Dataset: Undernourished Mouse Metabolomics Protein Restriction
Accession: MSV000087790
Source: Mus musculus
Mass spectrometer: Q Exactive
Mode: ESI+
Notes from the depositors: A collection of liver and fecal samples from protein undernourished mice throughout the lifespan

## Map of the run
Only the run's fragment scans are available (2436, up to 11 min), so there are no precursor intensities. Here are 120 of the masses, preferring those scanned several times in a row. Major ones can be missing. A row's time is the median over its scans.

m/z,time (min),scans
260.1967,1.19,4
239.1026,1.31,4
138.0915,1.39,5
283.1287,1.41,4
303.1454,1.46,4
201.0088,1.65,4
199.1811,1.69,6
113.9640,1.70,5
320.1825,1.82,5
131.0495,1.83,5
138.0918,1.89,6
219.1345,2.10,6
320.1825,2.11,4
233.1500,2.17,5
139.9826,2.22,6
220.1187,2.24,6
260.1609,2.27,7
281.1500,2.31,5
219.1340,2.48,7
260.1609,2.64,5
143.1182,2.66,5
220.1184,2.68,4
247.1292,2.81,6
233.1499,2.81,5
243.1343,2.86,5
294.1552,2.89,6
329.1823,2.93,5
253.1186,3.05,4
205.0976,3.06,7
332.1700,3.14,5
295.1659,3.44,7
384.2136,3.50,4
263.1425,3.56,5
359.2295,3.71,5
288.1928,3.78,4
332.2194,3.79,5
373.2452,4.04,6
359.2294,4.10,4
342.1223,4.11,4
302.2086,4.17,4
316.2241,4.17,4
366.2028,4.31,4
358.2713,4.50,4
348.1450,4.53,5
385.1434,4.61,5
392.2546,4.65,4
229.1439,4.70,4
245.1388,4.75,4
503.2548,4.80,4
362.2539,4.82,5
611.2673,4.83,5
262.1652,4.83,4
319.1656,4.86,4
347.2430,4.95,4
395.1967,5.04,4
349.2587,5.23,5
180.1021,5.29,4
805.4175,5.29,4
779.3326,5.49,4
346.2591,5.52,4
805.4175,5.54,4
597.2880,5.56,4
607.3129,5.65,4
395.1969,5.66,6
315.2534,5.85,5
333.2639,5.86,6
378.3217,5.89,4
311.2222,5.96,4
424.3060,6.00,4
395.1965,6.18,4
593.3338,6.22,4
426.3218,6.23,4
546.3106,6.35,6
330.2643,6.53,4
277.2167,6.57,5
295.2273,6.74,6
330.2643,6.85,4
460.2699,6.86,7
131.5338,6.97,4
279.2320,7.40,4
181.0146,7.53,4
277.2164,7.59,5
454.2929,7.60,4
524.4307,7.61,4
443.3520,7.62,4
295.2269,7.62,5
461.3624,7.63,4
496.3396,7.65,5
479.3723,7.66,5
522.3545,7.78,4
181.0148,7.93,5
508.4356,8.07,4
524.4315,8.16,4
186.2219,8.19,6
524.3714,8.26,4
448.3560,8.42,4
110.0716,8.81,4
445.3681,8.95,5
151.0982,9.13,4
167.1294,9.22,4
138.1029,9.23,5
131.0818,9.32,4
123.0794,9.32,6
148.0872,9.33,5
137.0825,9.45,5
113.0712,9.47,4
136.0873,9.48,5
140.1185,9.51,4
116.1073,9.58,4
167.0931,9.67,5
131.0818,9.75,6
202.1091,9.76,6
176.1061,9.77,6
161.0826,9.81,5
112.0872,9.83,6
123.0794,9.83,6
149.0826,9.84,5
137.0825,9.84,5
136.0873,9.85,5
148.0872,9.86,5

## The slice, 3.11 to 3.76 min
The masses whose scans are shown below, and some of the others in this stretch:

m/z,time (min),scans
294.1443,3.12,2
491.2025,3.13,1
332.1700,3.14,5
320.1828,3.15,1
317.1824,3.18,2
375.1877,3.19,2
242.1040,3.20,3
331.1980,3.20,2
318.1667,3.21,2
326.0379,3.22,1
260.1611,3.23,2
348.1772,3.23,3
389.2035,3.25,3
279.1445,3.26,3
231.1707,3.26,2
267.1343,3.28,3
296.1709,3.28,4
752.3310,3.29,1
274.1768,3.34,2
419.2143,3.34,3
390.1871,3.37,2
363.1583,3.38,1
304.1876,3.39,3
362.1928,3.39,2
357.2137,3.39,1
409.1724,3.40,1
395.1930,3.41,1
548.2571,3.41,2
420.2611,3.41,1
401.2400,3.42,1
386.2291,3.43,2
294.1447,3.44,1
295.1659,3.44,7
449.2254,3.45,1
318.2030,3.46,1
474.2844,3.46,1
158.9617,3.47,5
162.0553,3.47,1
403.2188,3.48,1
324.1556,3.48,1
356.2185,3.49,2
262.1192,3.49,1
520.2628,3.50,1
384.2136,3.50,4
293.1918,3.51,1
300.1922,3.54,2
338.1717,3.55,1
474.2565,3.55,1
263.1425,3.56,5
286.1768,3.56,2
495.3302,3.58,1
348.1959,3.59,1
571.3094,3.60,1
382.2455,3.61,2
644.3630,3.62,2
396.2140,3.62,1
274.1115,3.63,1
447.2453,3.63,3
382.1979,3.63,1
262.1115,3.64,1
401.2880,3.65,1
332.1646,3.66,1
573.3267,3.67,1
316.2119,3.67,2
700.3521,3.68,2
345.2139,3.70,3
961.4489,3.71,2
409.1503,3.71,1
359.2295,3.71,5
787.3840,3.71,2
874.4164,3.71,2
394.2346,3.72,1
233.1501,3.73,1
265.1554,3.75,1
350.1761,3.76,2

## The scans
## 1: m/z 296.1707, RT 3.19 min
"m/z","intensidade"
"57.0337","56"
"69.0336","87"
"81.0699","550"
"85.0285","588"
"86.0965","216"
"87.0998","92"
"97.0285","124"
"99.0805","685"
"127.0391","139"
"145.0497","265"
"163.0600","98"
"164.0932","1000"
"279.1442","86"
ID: Ion formula C12H26NO7+; adduct and structure open. (p = 1.00). Likely class: Organooxygen compounds.
Peak assignments:
  57.0337 = C3H5O+
  69.0336 = C4H5O+
  81.0699 = C6H9+
  85.0285 = C4H5O2+
  97.0285 = C5H5O2+
  99.0805 = C6H11O+
  127.0391 = C6H7O3+
  145.0497 = C6H9O4+
  163.0600 = C6H11O5+
  279.1442 = C12H23O7+

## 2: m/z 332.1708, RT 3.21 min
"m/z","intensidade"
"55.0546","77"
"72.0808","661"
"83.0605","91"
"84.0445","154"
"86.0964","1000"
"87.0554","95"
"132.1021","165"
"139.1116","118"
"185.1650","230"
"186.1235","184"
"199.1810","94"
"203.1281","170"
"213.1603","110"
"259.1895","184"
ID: Best ion formula, uncertain: C15H26NO7+. Another ion of the same compound would help confirm this. (p = 0.64).
Peak assignments:
  55.0546 = C4H7+
  72.0808 = C4H10N+
  84.0445 = C4H6NO+
  86.0964 = C5H12N+
  132.1021 = C6H14NO2+
  139.1116 = C9H15O+
  203.1281 = C10H19O4+

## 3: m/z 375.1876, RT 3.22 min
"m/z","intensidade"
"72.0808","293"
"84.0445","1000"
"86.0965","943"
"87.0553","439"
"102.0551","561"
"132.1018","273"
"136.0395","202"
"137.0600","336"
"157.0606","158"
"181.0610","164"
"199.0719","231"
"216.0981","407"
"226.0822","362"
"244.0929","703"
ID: Tentatively Asn-Glu-Ile, CCC(C)C(NC(=O)C(CCC(=O)O)NC(=O)C(N)CC(N)=O)C(=O)O or a related isomer (C15H26N4O7, [M+H]+). (p = 0.52). Likely class: Polypeptides.
Peak assignments:
  72.0808 = C4H10N+
  84.0445 = C4H6NO+
  86.0965 = C5H12N+
  87.0553 = C3H7N2O+
  102.0551 = C4H8NO2+
  132.1018 = C6H14NO2+
  136.0395 = C7H6NO2+
  137.0600 = C8H9O2+
  157.0606 = C6H9N2O3+
  181.0610 = C8H9N2O3+
  199.0719 = C8H11N2O4+
  216.0981 = C8H14N3O4+
  226.0822 = C9H12N3O4+
  244.0929 = C9H14N3O5+
Ranked candidates for C15H26N4O7 [M+H]+:
  Asn-Glu-Ile, CCC(C)C(NC(=O)C(CCC(=O)O)NC(=O)C(N)CC(N)=O)C(=O)O, p=34%
  Asn-Glu-Leu, CC(C)CC(NC(=O)C(CCC(=O)O)NC(=O)C(N)CC(N)=O)C(=O)O, p=3%
  other, p=63%

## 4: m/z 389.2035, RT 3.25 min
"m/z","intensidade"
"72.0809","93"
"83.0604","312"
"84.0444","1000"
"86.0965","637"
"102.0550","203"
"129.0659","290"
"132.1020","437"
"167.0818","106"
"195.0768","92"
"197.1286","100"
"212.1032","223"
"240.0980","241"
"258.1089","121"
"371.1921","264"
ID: Tentatively Gln-Glu-Leu, CC(C)CC(NC(=O)C(CCC(=O)O)NC(=O)C(N)CCC(N)=O)C(=O)O or a related isomer (C16H28N4O7, [M+H]+). (p = 0.50). Likely class: Carboxylic acids and derivatives.
Peak assignments:
  72.0809 = C4H10N+
  83.0604 = C4H7N2+
  84.0444 = C4H6NO+
  86.0965 = C5H12N+
  102.0550 = C4H8NO2+
  129.0659 = C5H9N2O2+
  132.1020 = C6H14NO2+
  167.0818 = C8H11N2O2+
  195.0768 = C9H11N2O3+
  197.1286 = C10H17N2O2+
  212.1032 = C9H14N3O3+
  240.0980 = C10H14N3O4+
  258.1089 = C10H16N3O5+
  371.1921 = C16H27N4O6+
Ranked candidates for C16H28N4O7 [M+H]+:
  Gln-Glu-Leu, CC(C)CC(NC(=O)C(CCC(=O)O)NC(=O)C(N)CCC(N)=O)C(=O)O, p=34%
  Gln-Glu-Ile, CCC(C)C(NC(=O)C(CCC(=O)O)NC(=O)C(N)CCC(N)=O)C(=O)O, p=9%
  Glu-Gln-Leu, CC(C)CC(NC(=O)C(CCC(N)=O)NC(=O)C(N)CCC(=O)O)C(=O)O, p=8%
  other, p=49%

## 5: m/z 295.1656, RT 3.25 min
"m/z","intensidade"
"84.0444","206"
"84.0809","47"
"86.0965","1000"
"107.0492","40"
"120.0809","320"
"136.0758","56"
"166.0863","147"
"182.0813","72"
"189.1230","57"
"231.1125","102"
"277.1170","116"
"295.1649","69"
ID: Tentatively H-Leu-Tyr-OH, CC(C)CC(N)C(=O)NC(Cc1ccc(O)cc1)C(=O)O or a related isomer (C15H22N2O4, [M+H]+). (p = 0.55). Likely class: Carboxylic acids and derivatives.
Peak assignments:
  84.0444 = C4H6NO+
  84.0809 = C5H10N+
  86.0965 = C5H12N+
  107.0492 = C7H7O+
  120.0809 = C8H10N+
  136.0758 = C8H10NO+
  166.0863 = C9H12NO2+
  182.0813 = C9H12NO3+
  189.1230 = C8H17N2O3+
  231.1125 = C13H15N2O2+
  295.1649 = C15H23N2O4+ precursor

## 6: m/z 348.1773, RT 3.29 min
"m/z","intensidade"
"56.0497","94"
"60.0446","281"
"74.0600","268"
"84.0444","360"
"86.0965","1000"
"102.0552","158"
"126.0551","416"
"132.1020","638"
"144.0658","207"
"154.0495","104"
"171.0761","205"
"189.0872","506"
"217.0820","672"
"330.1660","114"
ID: Tentatively Ser-Glu-Ile, CCC(C)C(NC(=O)C(CCC(=O)O)NC(=O)C(N)CO)C(=O)O or a related isomer (C14H25N3O7, [M+H]+). (p = 0.51).
Peak assignments:
  56.0497 = C3H6N+
  60.0446 = C2H6NO+
  74.0600 = C3H8NO+
  84.0444 = C4H6NO+
  86.0965 = C5H12N+
  102.0552 = C4H8NO2+
  126.0551 = C6H8NO2+
  132.1020 = C6H14NO2+
  144.0658 = C6H10NO3+
  154.0495 = C7H8NO3+
  171.0761 = C7H11N2O3+
  189.0872 = C7H13N2O4+
  217.0820 = C8H13N2O5+
  330.1660 = C14H24N3O6+
Ranked candidates for C14H25N3O7 [M+H]+:
  Ser-Glu-Ile, CCC(C)C(NC(=O)C(CCC(=O)O)NC(=O)C(N)CO)C(=O)O, p=12%
  Ser-Glu-Leu, CC(C)CC(NC(=O)C(CCC(=O)O)NC(=O)C(N)CO)C(=O)O, p=12%
  other, p=76%

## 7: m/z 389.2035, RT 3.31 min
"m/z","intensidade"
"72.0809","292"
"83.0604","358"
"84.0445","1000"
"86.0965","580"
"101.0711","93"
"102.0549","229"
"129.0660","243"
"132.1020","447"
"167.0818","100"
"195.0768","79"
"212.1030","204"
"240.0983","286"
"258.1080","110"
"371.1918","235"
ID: Tentatively Gln-Glu-Leu, CC(C)CC(NC(=O)C(CCC(=O)O)NC(=O)C(N)CCC(N)=O)C(=O)O or a related isomer (C16H28N4O7, [M+H]+). (p = 0.50). Likely class: Carboxylic acids and derivatives.
Peak assignments:
  72.0809 = C4H10N+
  83.0604 = C4H7N2+
  84.0445 = C4H6NO+
  86.0965 = C5H12N+
  101.0711 = C4H9N2O+
  102.0549 = C4H8NO2+
  129.0660 = C5H9N2O2+
  132.1020 = C6H14NO2+
  167.0818 = C8H11N2O2+
  195.0768 = C9H11N2O3+
  212.1030 = C9H14N3O3+
  240.0983 = C10H14N3O4+
  258.1080 = C10H16N3O5+
  371.1918 = C16H27N4O6+
Ranked candidates for C16H28N4O7 [M+H]+:
  Gln-Glu-Leu, CC(C)CC(NC(=O)C(CCC(=O)O)NC(=O)C(N)CCC(N)=O)C(=O)O, p=34%
  Gln-Glu-Ile, CCC(C)C(NC(=O)C(CCC(=O)O)NC(=O)C(N)CCC(N)=O)C(=O)O, p=9%
  Glu-Gln-Leu, CC(C)CC(NC(=O)C(CCC(N)=O)NC(=O)C(N)CCC(=O)O)C(=O)O, p=8%
  other, p=49%

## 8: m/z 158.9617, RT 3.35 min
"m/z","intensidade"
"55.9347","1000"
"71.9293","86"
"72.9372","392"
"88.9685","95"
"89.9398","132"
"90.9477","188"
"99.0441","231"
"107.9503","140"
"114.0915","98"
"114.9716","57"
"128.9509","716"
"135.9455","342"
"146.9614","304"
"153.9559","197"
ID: Likely salt cluster ion. (p = 0.80)

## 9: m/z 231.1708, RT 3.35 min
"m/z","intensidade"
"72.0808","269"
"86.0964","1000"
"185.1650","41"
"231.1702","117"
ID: Tentatively H-Ile-Val-OH, CCC(C)C(N)C(=O)NC(C(=O)O)C(C)C or a related isomer (C11H22N2O3, [M+H]+). (p = 0.52). Likely class: Carboxylic acids and derivatives.
Peak assignments:
  72.0808 = C4H10N+
  86.0964 = C5H12N+
  185.1650 = C10H21N2O+
  231.1702 = C11H23N2O3+ precursor

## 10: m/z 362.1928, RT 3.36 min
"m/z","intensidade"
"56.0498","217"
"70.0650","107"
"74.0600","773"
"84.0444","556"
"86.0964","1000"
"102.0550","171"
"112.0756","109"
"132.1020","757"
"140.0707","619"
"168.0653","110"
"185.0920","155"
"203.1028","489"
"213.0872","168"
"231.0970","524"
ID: Likely formula C15H27N3O7 ([M+H]+, ion C15H28N3O7+). (p = 0.98). Likely class: Polypeptides.
Peak assignments:
  56.0498 = C3H6N+
  70.0650 = C4H8N+
  74.0600 = C3H8NO+
  84.0444 = C4H6NO+
  86.0964 = C5H12N+
  102.0550 = C4H8NO2+
  112.0756 = C6H10NO+
  132.1020 = C6H14NO2+
  140.0707 = C7H10NO2+
  168.0653 = C8H10NO3+
  185.0920 = C8H13N2O3+
  203.1028 = C8H15N2O4+
  213.0872 = C9H13N2O4+
  231.0970 = C9H15N2O5+
Ranked candidates for C15H27N3O7 [M+H]+:
  Thr-Glu-Leu, CC(C)CC(NC(=O)C(CCC(=O)O)NC(=O)C(N)C(C)O)C(=O)O, p=25%
  Thr-Glu-Ile, CCC(C)C(NC(=O)C(CCC(=O)O)NC(=O)C(N)C(C)O)C(=O)O, p=9%
  other, p=66%

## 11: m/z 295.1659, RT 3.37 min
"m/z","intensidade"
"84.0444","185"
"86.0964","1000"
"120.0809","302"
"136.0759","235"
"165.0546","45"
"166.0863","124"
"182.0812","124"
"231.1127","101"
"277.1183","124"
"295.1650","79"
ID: Tentatively H-Leu-Tyr-OH, CC(C)CC(N)C(=O)NC(Cc1ccc(O)cc1)C(=O)O or a related isomer (C15H22N2O4, [M+H]+). (p = 0.55). Likely class: Carboxylic acids and derivatives.
Peak assignments:
  84.0444 = C4H6NO+
  86.0964 = C5H12N+
  120.0809 = C8H10N+
  136.0759 = C8H10NO+
  165.0546 = C9H9O3+
  166.0863 = C9H12NO2+
  182.0812 = C9H12NO3+
  231.1127 = C13H15N2O2+
  295.1650 = C15H23N2O4+ precursor

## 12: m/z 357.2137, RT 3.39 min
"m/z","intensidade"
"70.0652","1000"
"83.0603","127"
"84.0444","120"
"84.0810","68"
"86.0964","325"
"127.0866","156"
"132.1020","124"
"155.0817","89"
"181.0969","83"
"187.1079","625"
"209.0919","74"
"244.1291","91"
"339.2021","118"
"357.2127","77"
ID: Likely formula C16H28N4O5 ([M+H]+, ion C16H29N4O5+). (p = 0.96). Likely class: Polypeptides.
Peak assignments:
  70.0652 = C4H8N+
  83.0603 = C4H7N2+
  84.0444 = C4H6NO+
  84.0810 = C5H10N+
  86.0964 = C5H12N+
  127.0866 = C6H11N2O+
  132.1020 = C6H14NO2+
  155.0817 = C7H11N2O2+
  181.0969 = C9H13N2O2+
  187.1079 = C8H15N2O3+
  209.0919 = C10H13N2O3+
  244.1291 = C10H18N3O4+
  339.2021 = C16H27N4O4+
  357.2127 = C16H29N4O5+ precursor
Ranked candidates for C16H28N4O5 [M+H]+:
  CCC(C)C(N)C(=O)NCC(=O)N1CCCC1C(=O)NC(C)C(=O)O (in silico), p=20%
  other, p=80%

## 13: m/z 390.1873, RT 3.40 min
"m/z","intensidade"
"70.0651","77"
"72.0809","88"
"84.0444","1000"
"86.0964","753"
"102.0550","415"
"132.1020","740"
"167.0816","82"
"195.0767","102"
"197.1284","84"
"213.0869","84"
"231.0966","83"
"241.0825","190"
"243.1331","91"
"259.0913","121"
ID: Tentatively Glu-Glu-Leu, CC(C)CC(NC(=O)C(CCC(=O)O)NC(=O)C(N)CCC(=O)O)C(=O)O or a related isomer (C16H27N3O8, [M+H]+). (p = 0.52). Likely class: Polypeptides.
Peak assignments:
  70.0651 = C4H8N+
  72.0809 = C4H10N+
  84.0444 = C4H6NO+
  86.0964 = C5H12N+
  102.0550 = C4H8NO2+
  132.1020 = C6H14NO2+
  167.0816 = C8H11N2O2+
  195.0767 = C9H11N2O3+
  197.1284 = C10H17N2O2+
  213.0869 = C9H13N2O4+
  241.0825 = C10H13N2O5+
  243.1331 = C11H19N2O4+
Ranked candidates for C16H27N3O8 [M+H]+:
  Glu-Glu-Leu, CC(C)CC(NC(=O)C(CCC(=O)O)NC(=O)C(N)CCC(=O)O)C(=O)O, p=34%
  Glu-Glu-Ile, CCC(C)C(NC(=O)C(CCC(=O)O)NC(=O)C(N)CCC(=O)O)C(=O)O, p=10%
  other, p=56%

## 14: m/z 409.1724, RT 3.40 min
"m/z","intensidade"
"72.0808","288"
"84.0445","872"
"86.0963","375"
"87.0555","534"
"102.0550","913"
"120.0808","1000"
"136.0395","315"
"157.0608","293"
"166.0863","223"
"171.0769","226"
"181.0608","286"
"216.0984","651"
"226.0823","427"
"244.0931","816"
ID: Likely formula C18H24N4O7 ([M+H]+, ion C18H25N4O7+). (p = 0.97).
Peak assignments:
  72.0808 = C4H10N+
  84.0445 = C4H6NO+
  86.0963 = C5H12N+
  87.0555 = C3H7N2O+
  102.0550 = C4H8NO2+
  120.0808 = C8H10N+
  136.0395 = C7H6NO2+
  157.0608 = C6H9N2O3+
  166.0863 = C9H12NO2+
  171.0769 = C7H11N2O3+
  181.0608 = C8H9N2O3+
  216.0984 = C8H14N3O4+
  226.0823 = C9H12N3O4+
  244.0931 = C9H14N3O5+
Ranked candidates for C18H24N4O7 [M+H]+:
  Asn-Glu-Phe, NC(=O)CC(N)C(=O)NC(CCC(=O)O)C(=O)NC(Cc1ccccc1)C(=O)O, p=49%
  other, p=51%

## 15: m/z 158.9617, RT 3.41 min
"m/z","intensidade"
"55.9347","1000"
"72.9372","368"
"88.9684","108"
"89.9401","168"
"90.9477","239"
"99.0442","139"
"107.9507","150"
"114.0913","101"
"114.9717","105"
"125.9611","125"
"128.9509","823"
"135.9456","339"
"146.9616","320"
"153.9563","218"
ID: Likely salt cluster ion. (p = 0.80)

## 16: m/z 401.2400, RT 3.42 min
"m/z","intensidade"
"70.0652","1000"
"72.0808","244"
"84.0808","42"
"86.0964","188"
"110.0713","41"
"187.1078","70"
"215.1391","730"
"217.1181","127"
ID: Likely formula C18H32N4O6 ([M+H]+, ion C18H33N4O6+). (p = 0.99).
Peak assignments:
  70.0652 = C4H8N+
  72.0808 = C4H10N+
  84.0808 = C5H10N+
  86.0964 = C5H12N+
  110.0713 = C5H8N3+
  187.1078 = C8H15N2O3+
  215.1391 = C10H19N2O3+
  217.1181 = C9H17N2O4+
Ranked candidates for C18H32N4O6 [M+H]+:
  CC(C)C(N)C(=O)NC(CO)C(=O)N1CCCC1C(=O)NC(C(=O)O)C(C)C (in silico), p=7%
  CC(C)C(NC(=O)C1CCCN1C(=O)C(NC(=O)C(N)CO)C(C)C)C(=O)O (in silico), p=4%
  other, p=89%

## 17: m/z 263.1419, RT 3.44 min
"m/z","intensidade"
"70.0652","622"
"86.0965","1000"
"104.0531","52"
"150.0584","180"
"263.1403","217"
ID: Likely formula C11H22N2O3S ([M+H]+, ion C11H23N2O3S+). (p = 0.95). Likely class: Carboxylic acids and derivatives.
Peak assignments:
  70.0652 = C4H8N+
  86.0965 = C5H12N+
  104.0531 = C4H10NS+
  150.0584 = C5H12NO2S+
  263.1403 = C11H23N2O3S+ precursor
Ranked candidates for C11H22N2O3S [M+H]+:
  Leu-met, CSCCC(NC(=O)C(N)CC(C)C)C(=O)O, p=17%
  H-Ile-Met-OH, CCC(C)C(N)C(=O)NC(CCSC)C(=O)O, p=7%
  other, p=76%

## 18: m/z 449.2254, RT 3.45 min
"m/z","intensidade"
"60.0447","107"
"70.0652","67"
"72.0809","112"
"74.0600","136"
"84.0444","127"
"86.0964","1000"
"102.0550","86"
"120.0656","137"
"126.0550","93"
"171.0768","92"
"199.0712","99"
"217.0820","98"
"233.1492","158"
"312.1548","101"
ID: Likely formula C18H32N4O9 ([M+H]+, ion C18H33N4O9+). (p = 0.97). Likely class: Polypeptides.
Peak assignments:
  60.0447 = C2H6NO+
  70.0652 = C4H8N+
  72.0809 = C4H10N+
  74.0600 = C3H8NO+
  84.0444 = C4H6NO+
  86.0964 = C5H12N+
  102.0550 = C4H8NO2+
  120.0656 = C4H10NO3+
  126.0550 = C6H8NO2+
  171.0768 = C7H11N2O3+
  199.0712 = C8H11N2O4+
  217.0820 = C8H13N2O5+
  233.1492 = C10H21N2O4+
  312.1548 = C14H22N3O5+
Ranked candidates for C18H32N4O9 [M+H]+:
  CCC(C)C(NC(=O)C(CO)NC(=O)C(N)CCC(=O)O)C(=O)NC(C(=O)O)C(C)O (in silico), p=9%
  CC(C)CC(NC(=O)C(CO)NC(=O)C(N)CCC(=O)O)C(=O)NC(C(=O)O)C(C)O (in silico), p=3%
  other, p=88%

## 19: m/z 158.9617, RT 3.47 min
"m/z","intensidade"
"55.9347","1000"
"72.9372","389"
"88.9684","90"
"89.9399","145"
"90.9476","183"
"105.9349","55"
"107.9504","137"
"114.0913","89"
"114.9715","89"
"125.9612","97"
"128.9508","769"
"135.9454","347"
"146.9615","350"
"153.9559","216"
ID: Likely salt cluster ion. (p = 0.80)

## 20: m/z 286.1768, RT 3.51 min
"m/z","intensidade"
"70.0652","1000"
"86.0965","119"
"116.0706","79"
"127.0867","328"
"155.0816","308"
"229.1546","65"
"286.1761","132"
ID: Likely formula C13H23N3O4 ([M+H]+, ion C13H24N3O4+). (p = 0.99).
Peak assignments:
  70.0652 = C4H8N+
  86.0965 = C5H12N+
  116.0706 = C5H10NO2+
  127.0867 = C6H11N2O+
  155.0816 = C7H11N2O2+
  229.1546 = C11H21N2O3+
  286.1761 = C13H24N3O4+ precursor
Ranked candidates for C13H23N3O4 [M+H]+:
  Gly-Pro-Ile, CCC(C)C(NC(=O)C1CCCN1C(=O)CN)C(=O)O, p=16%
  Gly-Pro-Leu, CC(C)CC(NC(=O)C1CCCN1C(=O)CN)C(=O)O, p=10%
  other, p=74%

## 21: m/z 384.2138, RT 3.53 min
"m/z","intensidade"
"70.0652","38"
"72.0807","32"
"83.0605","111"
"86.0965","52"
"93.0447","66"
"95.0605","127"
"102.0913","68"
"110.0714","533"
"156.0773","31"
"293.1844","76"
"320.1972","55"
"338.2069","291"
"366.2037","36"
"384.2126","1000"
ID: Likely formula C18H29N3O6 ([M+H]+, ion C18H30N3O6+). (p = 0.77).
Peak assignments:
  70.0652 = C4H8N+
  72.0807 = C4H10N+
  83.0605 = C4H7N2+
  86.0965 = C5H12N+
  93.0447 = C5H5N2+
  95.0605 = C5H7N2+
  102.0913 = C5H12NO+
  110.0714 = C5H8N3+
  156.0773 = C6H10N3O2+
  320.1972 = C17H26N3O3+
  338.2069 = C17H28N3O4+
  366.2037 = C18H28N3O5+
  384.2126 = C18H30N3O6+ precursor
Ranked candidates for C18H29N3O6 [M+H]+:
  O=C(O)CCCCCCCCCC(O)C(=O)NC(Cc1cnc[nH]1)C(=O)O (in silico), p=12%
  O=C(CCCCCCCC(=O)OCCCO)NC(Cc1c[nH]cn1)C(=O)O (in silico), p=3%
  other, p=85%

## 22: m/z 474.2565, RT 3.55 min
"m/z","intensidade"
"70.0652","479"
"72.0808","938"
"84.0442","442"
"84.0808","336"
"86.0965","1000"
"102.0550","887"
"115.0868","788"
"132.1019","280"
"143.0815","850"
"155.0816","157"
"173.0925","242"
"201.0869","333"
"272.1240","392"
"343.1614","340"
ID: Likely formula C20H35N5O8 ([M+H]+, ion C20H36N5O8+). (p = 0.94).
Peak assignments:
  70.0652 = C4H8N+
  72.0808 = C4H10N+
  84.0442 = C4H6NO+
  84.0808 = C5H10N+
  86.0965 = C5H12N+
  102.0550 = C4H8NO2+
  115.0868 = C5H11N2O+
  132.1019 = C6H14NO2+
  143.0815 = C6H11N2O2+
  155.0816 = C7H11N2O2+
  173.0925 = C7H13N2O3+
  201.0869 = C8H13N2O4+
  272.1240 = C11H18N3O5+
  343.1614 = C14H23N4O6+

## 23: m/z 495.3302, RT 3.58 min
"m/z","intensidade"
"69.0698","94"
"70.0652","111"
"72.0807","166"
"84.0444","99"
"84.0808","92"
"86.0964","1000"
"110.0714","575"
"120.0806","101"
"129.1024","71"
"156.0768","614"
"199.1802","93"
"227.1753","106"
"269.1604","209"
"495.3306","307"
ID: Likely formula C24H42N6O5 ([M+H]+, ion C24H43N6O5+). (p = 0.95). Likely class: Polypeptides.
Peak assignments:
  69.0698 = C5H9+
  70.0652 = C4H8N+
  72.0807 = C4H10N+
  84.0444 = C4H6NO+
  84.0808 = C5H10N+
  86.0964 = C5H12N+
  110.0714 = C5H8N3+
  120.0806 = C8H10N+
  129.1024 = C6H13N2O+
  156.0768 = C6H10N3O2+
  199.1802 = C11H23N2O+
  227.1753 = C12H23N2O2+
  269.1604 = C12H21N4O3+
  495.3306 = C24H43N6O5+ precursor

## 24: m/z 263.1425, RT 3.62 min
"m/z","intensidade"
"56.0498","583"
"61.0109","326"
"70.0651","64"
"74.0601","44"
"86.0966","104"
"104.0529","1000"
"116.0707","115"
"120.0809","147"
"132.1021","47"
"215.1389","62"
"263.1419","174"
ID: Likely formula C11H22N2O3S ([M+H]+, ion C11H23N2O3S+). (p = 0.98). Likely class: Carboxylic acids and derivatives.
Peak assignments:
  56.0498 = C3H6N+
  61.0109 = C2H5S+
  70.0651 = C4H8N+
  74.0601 = C3H8NO+
  86.0966 = C5H12N+
  104.0529 = C4H10NS+
  116.0707 = C5H10NO2+
  120.0809 = C8H10N+
  132.1021 = C6H14NO2+
  215.1389 = C10H19N2O3+
  263.1419 = C11H23N2O3S+ precursor

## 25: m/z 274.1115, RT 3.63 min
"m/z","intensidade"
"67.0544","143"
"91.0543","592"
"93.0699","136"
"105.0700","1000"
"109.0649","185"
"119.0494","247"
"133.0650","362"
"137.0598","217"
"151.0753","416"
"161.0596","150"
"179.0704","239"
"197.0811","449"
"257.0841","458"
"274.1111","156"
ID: Best ion formula, uncertain: C12H20NO4S+. (p = 0.80).
Peak assignments:
  67.0544 = C5H7+
  91.0543 = C7H7+
  93.0699 = C7H9+
  105.0700 = C8H9+
  109.0649 = C7H9O+
  119.0494 = C8H7O+
  133.0650 = C9H9O+
  137.0598 = C8H9O2+
  151.0753 = C9H11O2+
  161.0596 = C10H9O2+
  179.0704 = C10H11O3+
  197.0811 = C10H13O4+
  257.0841 = C12H17O4S+
  274.1111 = C12H20NO4S+ precursor

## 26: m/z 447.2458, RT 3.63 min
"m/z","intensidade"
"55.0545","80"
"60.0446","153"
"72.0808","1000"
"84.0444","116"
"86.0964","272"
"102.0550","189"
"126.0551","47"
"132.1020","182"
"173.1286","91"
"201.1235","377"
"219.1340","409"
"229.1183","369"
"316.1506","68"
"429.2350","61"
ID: Likely formula C19H34N4O8 ([M+H]+, ion C19H35N4O8+). (p = 1.00).
Peak assignments:
  55.0545 = C4H7+
  60.0446 = C2H6NO+
  72.0808 = C4H10N+
  84.0444 = C4H6NO+
  86.0964 = C5H12N+
  102.0550 = C4H8NO2+
  126.0551 = C6H8NO2+
  132.1020 = C6H14NO2+
  173.1286 = C8H17N2O2+
  201.1235 = C9H17N2O3+
  219.1340 = C9H19N2O4+
  229.1183 = C10H17N2O4+
  316.1506 = C13H22N3O6+
  429.2350 = C19H33N4O7+
Ranked candidates for C19H34N4O8 [M+H]+:
  CC(C)CC(NC(=O)C(CO)NC(=O)C(CCC(=O)O)NC(=O)C(N)C(C)C)C(=O)O (in silico), p=19%
  other, p=81%

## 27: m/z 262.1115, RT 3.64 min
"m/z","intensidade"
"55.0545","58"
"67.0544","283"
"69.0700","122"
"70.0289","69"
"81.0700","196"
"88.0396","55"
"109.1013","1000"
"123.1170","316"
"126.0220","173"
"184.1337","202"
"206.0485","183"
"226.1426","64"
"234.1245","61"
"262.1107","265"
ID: Ion formula C11H20NO4S+; adduct and structure open. (p = 0.99).
Peak assignments:
  55.0545 = C4H7+
  67.0544 = C5H7+
  69.0700 = C5H9+
  70.0289 = C3H4NO+
  81.0700 = C6H9+
  88.0396 = C3H6NO2+
  109.1013 = C8H13+
  123.1170 = C9H15+
  126.0220 = C2H8NO3S+
  184.1337 = C10H18NO2+
  206.0485 = C7H12NO4S+
  262.1107 = C11H20NO4S+ precursor

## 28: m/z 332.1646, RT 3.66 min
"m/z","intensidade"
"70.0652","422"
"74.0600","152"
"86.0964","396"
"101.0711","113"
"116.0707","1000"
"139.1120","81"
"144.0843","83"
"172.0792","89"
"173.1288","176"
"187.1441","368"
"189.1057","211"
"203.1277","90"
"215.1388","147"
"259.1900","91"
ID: Likely formula C14H25N3O4S ([M+H]+, ion C14H26N3O4S+). (p = 0.97).
Peak assignments:
  70.0652 = C4H8N+
  74.0600 = C3H8NO+
  86.0964 = C5H12N+
  101.0711 = C4H9N2O+
  116.0707 = C5H10NO2+
  139.1120 = C9H15O+
  144.0843 = C7H14NS+
  172.0792 = C8H14NOS+
  173.1288 = C8H17N2O2+
  187.1441 = C9H19N2O2+
  189.1057 = C8H17N2OS+
  203.1277 = C10H19O4+
  215.1388 = C10H19N2O3+
Ranked candidates for C14H25N3O4S [M+H]+:
  Cys-Ile-Pro, CCC(C)C(NC(=O)C(N)CS)C(=O)N1CCCC1C(=O)O, p=27%
  other, p=73%

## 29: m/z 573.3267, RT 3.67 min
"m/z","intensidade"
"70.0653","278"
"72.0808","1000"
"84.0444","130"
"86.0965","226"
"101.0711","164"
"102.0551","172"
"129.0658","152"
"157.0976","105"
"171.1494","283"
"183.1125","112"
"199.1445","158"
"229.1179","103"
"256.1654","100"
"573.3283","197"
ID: Likely formula C25H44N6O9 ([M+H]+, ion C25H45N6O9+). (p = 0.89). Likely class: Carboxylic acids and derivatives. A better scan would help confirm this.
Peak assignments:
  70.0653 = C4H8N+
  72.0808 = C4H10N+
  84.0444 = C4H6NO+
  86.0965 = C5H12N+
  101.0711 = C4H9N2O+
  102.0551 = C4H8NO2+
  129.0658 = C5H9N2O2+
  157.0976 = C7H13N2O2+
  171.1494 = C9H19N2O+
  183.1125 = C9H15N2O2+
  199.1445 = C10H19N2O2+
  229.1179 = C10H17N2O4+
  256.1654 = C12H22N3O3+
  573.3283 = C25H45N6O9+ precursor

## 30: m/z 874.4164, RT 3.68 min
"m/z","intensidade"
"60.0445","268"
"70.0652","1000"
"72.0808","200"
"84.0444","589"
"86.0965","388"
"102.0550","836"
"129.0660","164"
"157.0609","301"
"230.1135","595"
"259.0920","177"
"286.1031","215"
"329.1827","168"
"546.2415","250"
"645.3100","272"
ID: Likely formula C36H59N9O16 ([M+H]+, ion C36H60N9O16+). (p = 0.92). Likely class: Carboxylic acids and derivatives.
Peak assignments:
  60.0445 = C2H6NO+
  70.0652 = C4H8N+
  72.0808 = C4H10N+
  84.0444 = C4H6NO+
  86.0965 = C5H12N+
  102.0550 = C4H8NO2+
  129.0660 = C5H9N2O2+
  157.0609 = C6H9N2O3+
  230.1135 = C9H16N3O4+
  259.0920 = C10H15N2O6+
  286.1031 = C11H16N3O6+

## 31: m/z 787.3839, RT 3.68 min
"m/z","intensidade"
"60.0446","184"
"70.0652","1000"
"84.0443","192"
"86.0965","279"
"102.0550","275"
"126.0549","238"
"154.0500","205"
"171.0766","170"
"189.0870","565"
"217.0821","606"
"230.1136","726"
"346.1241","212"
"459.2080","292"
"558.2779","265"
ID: Likely formula C33H54N8O14 ([M+H]+, ion C33H55N8O14+). (p = 0.92). Likely class: Carboxylic acids and derivatives.
Peak assignments:
  60.0446 = C2H6NO+
  70.0652 = C4H8N+
  84.0443 = C4H6NO+
  86.0965 = C5H12N+
  102.0550 = C4H8NO2+
  126.0549 = C6H8NO2+
  154.0500 = C7H8NO3+
  171.0766 = C7H11N2O3+
  189.0870 = C7H13N2O4+
  217.0821 = C8H13N2O5+
  230.1136 = C9H16N3O4+
Ranked candidates for C33H54N8O14 [M+H]+:
  CCC(C)C(NC(=O)C(CCC(=O)O)NC(=O)C(CCC(=O)O)NC(=O)C(N)CO)C(=O)NC(C(=O)N1CCCC1C(=O)NC(CC(N)=O)C(=O)O)C(C)C (in silico), p=11%
  other, p=89%

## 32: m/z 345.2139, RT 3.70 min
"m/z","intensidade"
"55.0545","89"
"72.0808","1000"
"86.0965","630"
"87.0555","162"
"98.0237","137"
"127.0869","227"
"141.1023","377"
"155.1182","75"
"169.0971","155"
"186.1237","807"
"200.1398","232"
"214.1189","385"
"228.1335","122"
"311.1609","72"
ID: Likely formula C15H28N4O5 ([M+H]+, ion C15H29N4O5+). (p = 1.00).
Peak assignments:
  55.0545 = C4H7+
  72.0808 = C4H10N+
  86.0965 = C5H12N+
  87.0555 = C3H7N2O+
  98.0237 = C4H4NO2+
  127.0869 = C6H11N2O+
  141.1023 = C7H13N2O+
  155.1182 = C8H15N2O+
  169.0971 = C8H13N2O2+
  186.1237 = C8H16N3O2+
  200.1398 = C9H18N3O2+
  214.1189 = C9H16N3O3+
  228.1335 = C10H18N3O3+
Ranked candidates for C15H28N4O5 [M+H]+:
  Asn-Val-Ile, CCC(C)C(NC(=O)C(NC(=O)C(N)CC(N)=O)C(C)C)C(=O)O, p=11%
  Asn-Val-Leu, CC(C)CC(NC(=O)C(NC(=O)C(N)CC(N)=O)C(C)C)C(=O)O, p=5%
  other, p=84%

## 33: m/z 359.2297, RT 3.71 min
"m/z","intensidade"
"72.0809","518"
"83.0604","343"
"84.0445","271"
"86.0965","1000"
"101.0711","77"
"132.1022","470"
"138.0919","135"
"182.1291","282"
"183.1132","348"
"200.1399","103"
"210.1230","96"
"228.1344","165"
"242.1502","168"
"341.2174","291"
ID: Likely formula C16H30N4O5 ([M+H]+, ion C16H31N4O5+). (p = 0.96).
Peak assignments:
  72.0809 = C4H10N+
  83.0604 = C4H7N2+
  84.0445 = C4H6NO+
  86.0965 = C5H12N+
  101.0711 = C4H9N2O+
  132.1022 = C6H14NO2+
  138.0919 = C8H12NO+
  182.1291 = C9H16N3O+
  183.1132 = C9H15N2O2+
  200.1399 = C9H18N3O2+
  210.1230 = C10H16N3O2+
  228.1344 = C10H18N3O3+
  242.1502 = C11H20N3O3+
  341.2174 = C16H29N4O4+

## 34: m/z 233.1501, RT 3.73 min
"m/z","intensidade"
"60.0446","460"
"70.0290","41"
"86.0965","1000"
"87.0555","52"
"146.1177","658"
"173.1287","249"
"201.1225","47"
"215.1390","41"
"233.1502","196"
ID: Likely formula C10H20N2O4 ([M+H]+, ion C10H21N2O4+). (p = 1.00). Likely class: Carboxylic acids and derivatives.
Peak assignments:
  60.0446 = C2H6NO+
  70.0290 = C3H4NO+
  86.0965 = C5H12N+
  87.0555 = C3H7N2O+
  146.1177 = C7H16NO2+
  173.1287 = C8H17N2O2+
  201.1225 = C9H17N2O3+
  215.1390 = C10H19N2O3+
  233.1502 = C10H21N2O4+ precursor
Ranked candidates for C10H20N2O4 [M+H]+:
  CCC(C)C(NC(=O)C(N)CO)C(=O)OC (in silico), p=12%
  other, p=88%

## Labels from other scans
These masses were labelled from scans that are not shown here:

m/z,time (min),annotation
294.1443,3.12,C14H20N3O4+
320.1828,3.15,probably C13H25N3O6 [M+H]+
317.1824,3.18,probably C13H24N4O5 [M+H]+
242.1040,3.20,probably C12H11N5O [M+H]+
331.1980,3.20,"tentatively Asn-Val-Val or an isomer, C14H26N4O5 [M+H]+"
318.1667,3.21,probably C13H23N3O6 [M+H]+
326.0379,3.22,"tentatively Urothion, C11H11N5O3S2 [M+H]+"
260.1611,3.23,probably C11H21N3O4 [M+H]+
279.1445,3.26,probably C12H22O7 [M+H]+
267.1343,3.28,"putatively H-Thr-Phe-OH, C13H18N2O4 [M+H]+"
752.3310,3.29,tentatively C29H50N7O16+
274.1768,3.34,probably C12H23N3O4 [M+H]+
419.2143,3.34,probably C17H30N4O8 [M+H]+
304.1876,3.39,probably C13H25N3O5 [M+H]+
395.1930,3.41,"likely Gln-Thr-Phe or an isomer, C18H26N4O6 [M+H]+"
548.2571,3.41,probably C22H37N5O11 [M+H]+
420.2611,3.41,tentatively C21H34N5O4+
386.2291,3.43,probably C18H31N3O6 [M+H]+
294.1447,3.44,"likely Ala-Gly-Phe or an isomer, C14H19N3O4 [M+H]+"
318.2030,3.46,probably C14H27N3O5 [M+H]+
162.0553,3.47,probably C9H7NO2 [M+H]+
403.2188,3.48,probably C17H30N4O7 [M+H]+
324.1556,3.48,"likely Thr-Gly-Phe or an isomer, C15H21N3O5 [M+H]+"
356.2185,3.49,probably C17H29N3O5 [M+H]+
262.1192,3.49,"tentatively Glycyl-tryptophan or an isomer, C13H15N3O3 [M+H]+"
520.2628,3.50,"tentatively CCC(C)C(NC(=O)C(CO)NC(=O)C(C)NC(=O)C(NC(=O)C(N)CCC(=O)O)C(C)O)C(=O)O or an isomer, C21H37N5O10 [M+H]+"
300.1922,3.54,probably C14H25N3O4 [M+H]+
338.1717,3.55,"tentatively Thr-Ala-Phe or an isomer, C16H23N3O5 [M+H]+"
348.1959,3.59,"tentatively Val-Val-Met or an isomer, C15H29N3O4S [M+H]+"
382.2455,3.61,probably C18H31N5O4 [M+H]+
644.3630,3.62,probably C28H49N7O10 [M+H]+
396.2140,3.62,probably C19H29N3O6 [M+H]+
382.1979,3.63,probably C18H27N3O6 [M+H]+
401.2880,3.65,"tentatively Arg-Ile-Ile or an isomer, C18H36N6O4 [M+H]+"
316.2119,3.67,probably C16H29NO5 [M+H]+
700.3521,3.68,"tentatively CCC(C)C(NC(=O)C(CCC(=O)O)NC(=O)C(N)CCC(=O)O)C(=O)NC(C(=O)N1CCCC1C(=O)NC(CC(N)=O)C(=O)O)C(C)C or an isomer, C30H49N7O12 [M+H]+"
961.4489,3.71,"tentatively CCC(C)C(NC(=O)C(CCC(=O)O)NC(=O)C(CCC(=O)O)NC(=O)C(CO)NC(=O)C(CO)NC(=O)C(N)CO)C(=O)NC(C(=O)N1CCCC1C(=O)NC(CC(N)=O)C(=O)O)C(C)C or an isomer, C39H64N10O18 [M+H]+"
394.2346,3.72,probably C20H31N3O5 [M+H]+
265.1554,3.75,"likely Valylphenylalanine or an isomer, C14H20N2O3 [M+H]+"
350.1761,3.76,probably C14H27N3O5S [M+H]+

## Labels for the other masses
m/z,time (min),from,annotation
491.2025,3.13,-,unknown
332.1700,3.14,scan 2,tentatively C15H26NO7+
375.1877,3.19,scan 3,"tentatively Asn-Glu-Ile or an isomer, C15H26N4O7 [M+H]+"
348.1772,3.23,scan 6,"tentatively Ser-Glu-Ile or an isomer, C14H25N3O7 [M+H]+"
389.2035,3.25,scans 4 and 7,"tentatively Gln-Glu-Leu or an isomer, C16H28N4O7 [M+H]+"
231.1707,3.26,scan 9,"tentatively H-Ile-Val-OH or an isomer, C11H22N2O3 [M+H]+"
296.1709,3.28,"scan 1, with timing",probably [M+NH4]+ of the molecule that gives 279.1445 (C12H22O7)
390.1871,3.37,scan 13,"tentatively Glu-Glu-Leu or an isomer, C16H27N3O8 [M+H]+"
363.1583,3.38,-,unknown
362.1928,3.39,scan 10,probably C15H27N3O7 [M+H]+
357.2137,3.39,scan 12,probably C16H28N4O5 [M+H]+
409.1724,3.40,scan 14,probably C18H24N4O7 [M+H]+
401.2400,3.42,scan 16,probably C18H32N4O6 [M+H]+
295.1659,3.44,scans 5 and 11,"tentatively H-Leu-Tyr-OH or an isomer, C15H22N2O4 [M+H]+"
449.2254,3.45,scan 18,probably C18H32N4O9 [M+H]+
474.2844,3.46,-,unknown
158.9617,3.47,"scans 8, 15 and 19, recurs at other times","probably a salt cluster ion (perhaps background, or a peak's tail)"
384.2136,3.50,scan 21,probably C18H29N3O6 [M+H]+
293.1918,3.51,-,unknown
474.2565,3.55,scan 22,probably C20H35N5O8 [M+H]+
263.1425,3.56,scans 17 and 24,probably C11H22N2O3S [M+H]+
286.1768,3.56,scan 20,probably C13H23N3O4 [M+H]+
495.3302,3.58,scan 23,probably C24H42N6O5 [M+H]+
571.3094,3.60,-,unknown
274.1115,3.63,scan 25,tentatively C12H20NO4S+
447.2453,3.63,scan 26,probably C19H34N4O8 [M+H]+
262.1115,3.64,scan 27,C11H20NO4S+
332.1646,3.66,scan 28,probably C14H25N3O4S [M+H]+
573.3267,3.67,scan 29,probably C25H44N6O9 [M+H]+
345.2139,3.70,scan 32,probably C15H28N4O5 [M+H]+
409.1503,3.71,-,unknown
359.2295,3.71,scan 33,probably C16H30N4O5 [M+H]+
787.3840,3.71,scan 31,probably C33H54N8O14 [M+H]+
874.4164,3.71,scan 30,probably C36H59N9O16 [M+H]+
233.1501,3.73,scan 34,probably C10H20N2O4 [M+H]+

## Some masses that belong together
- At 3.26 min, 2 masses probably come from one molecule, C12H22O7: 279.1445 [M+H]+ and 296.1709 [M+NH4]+.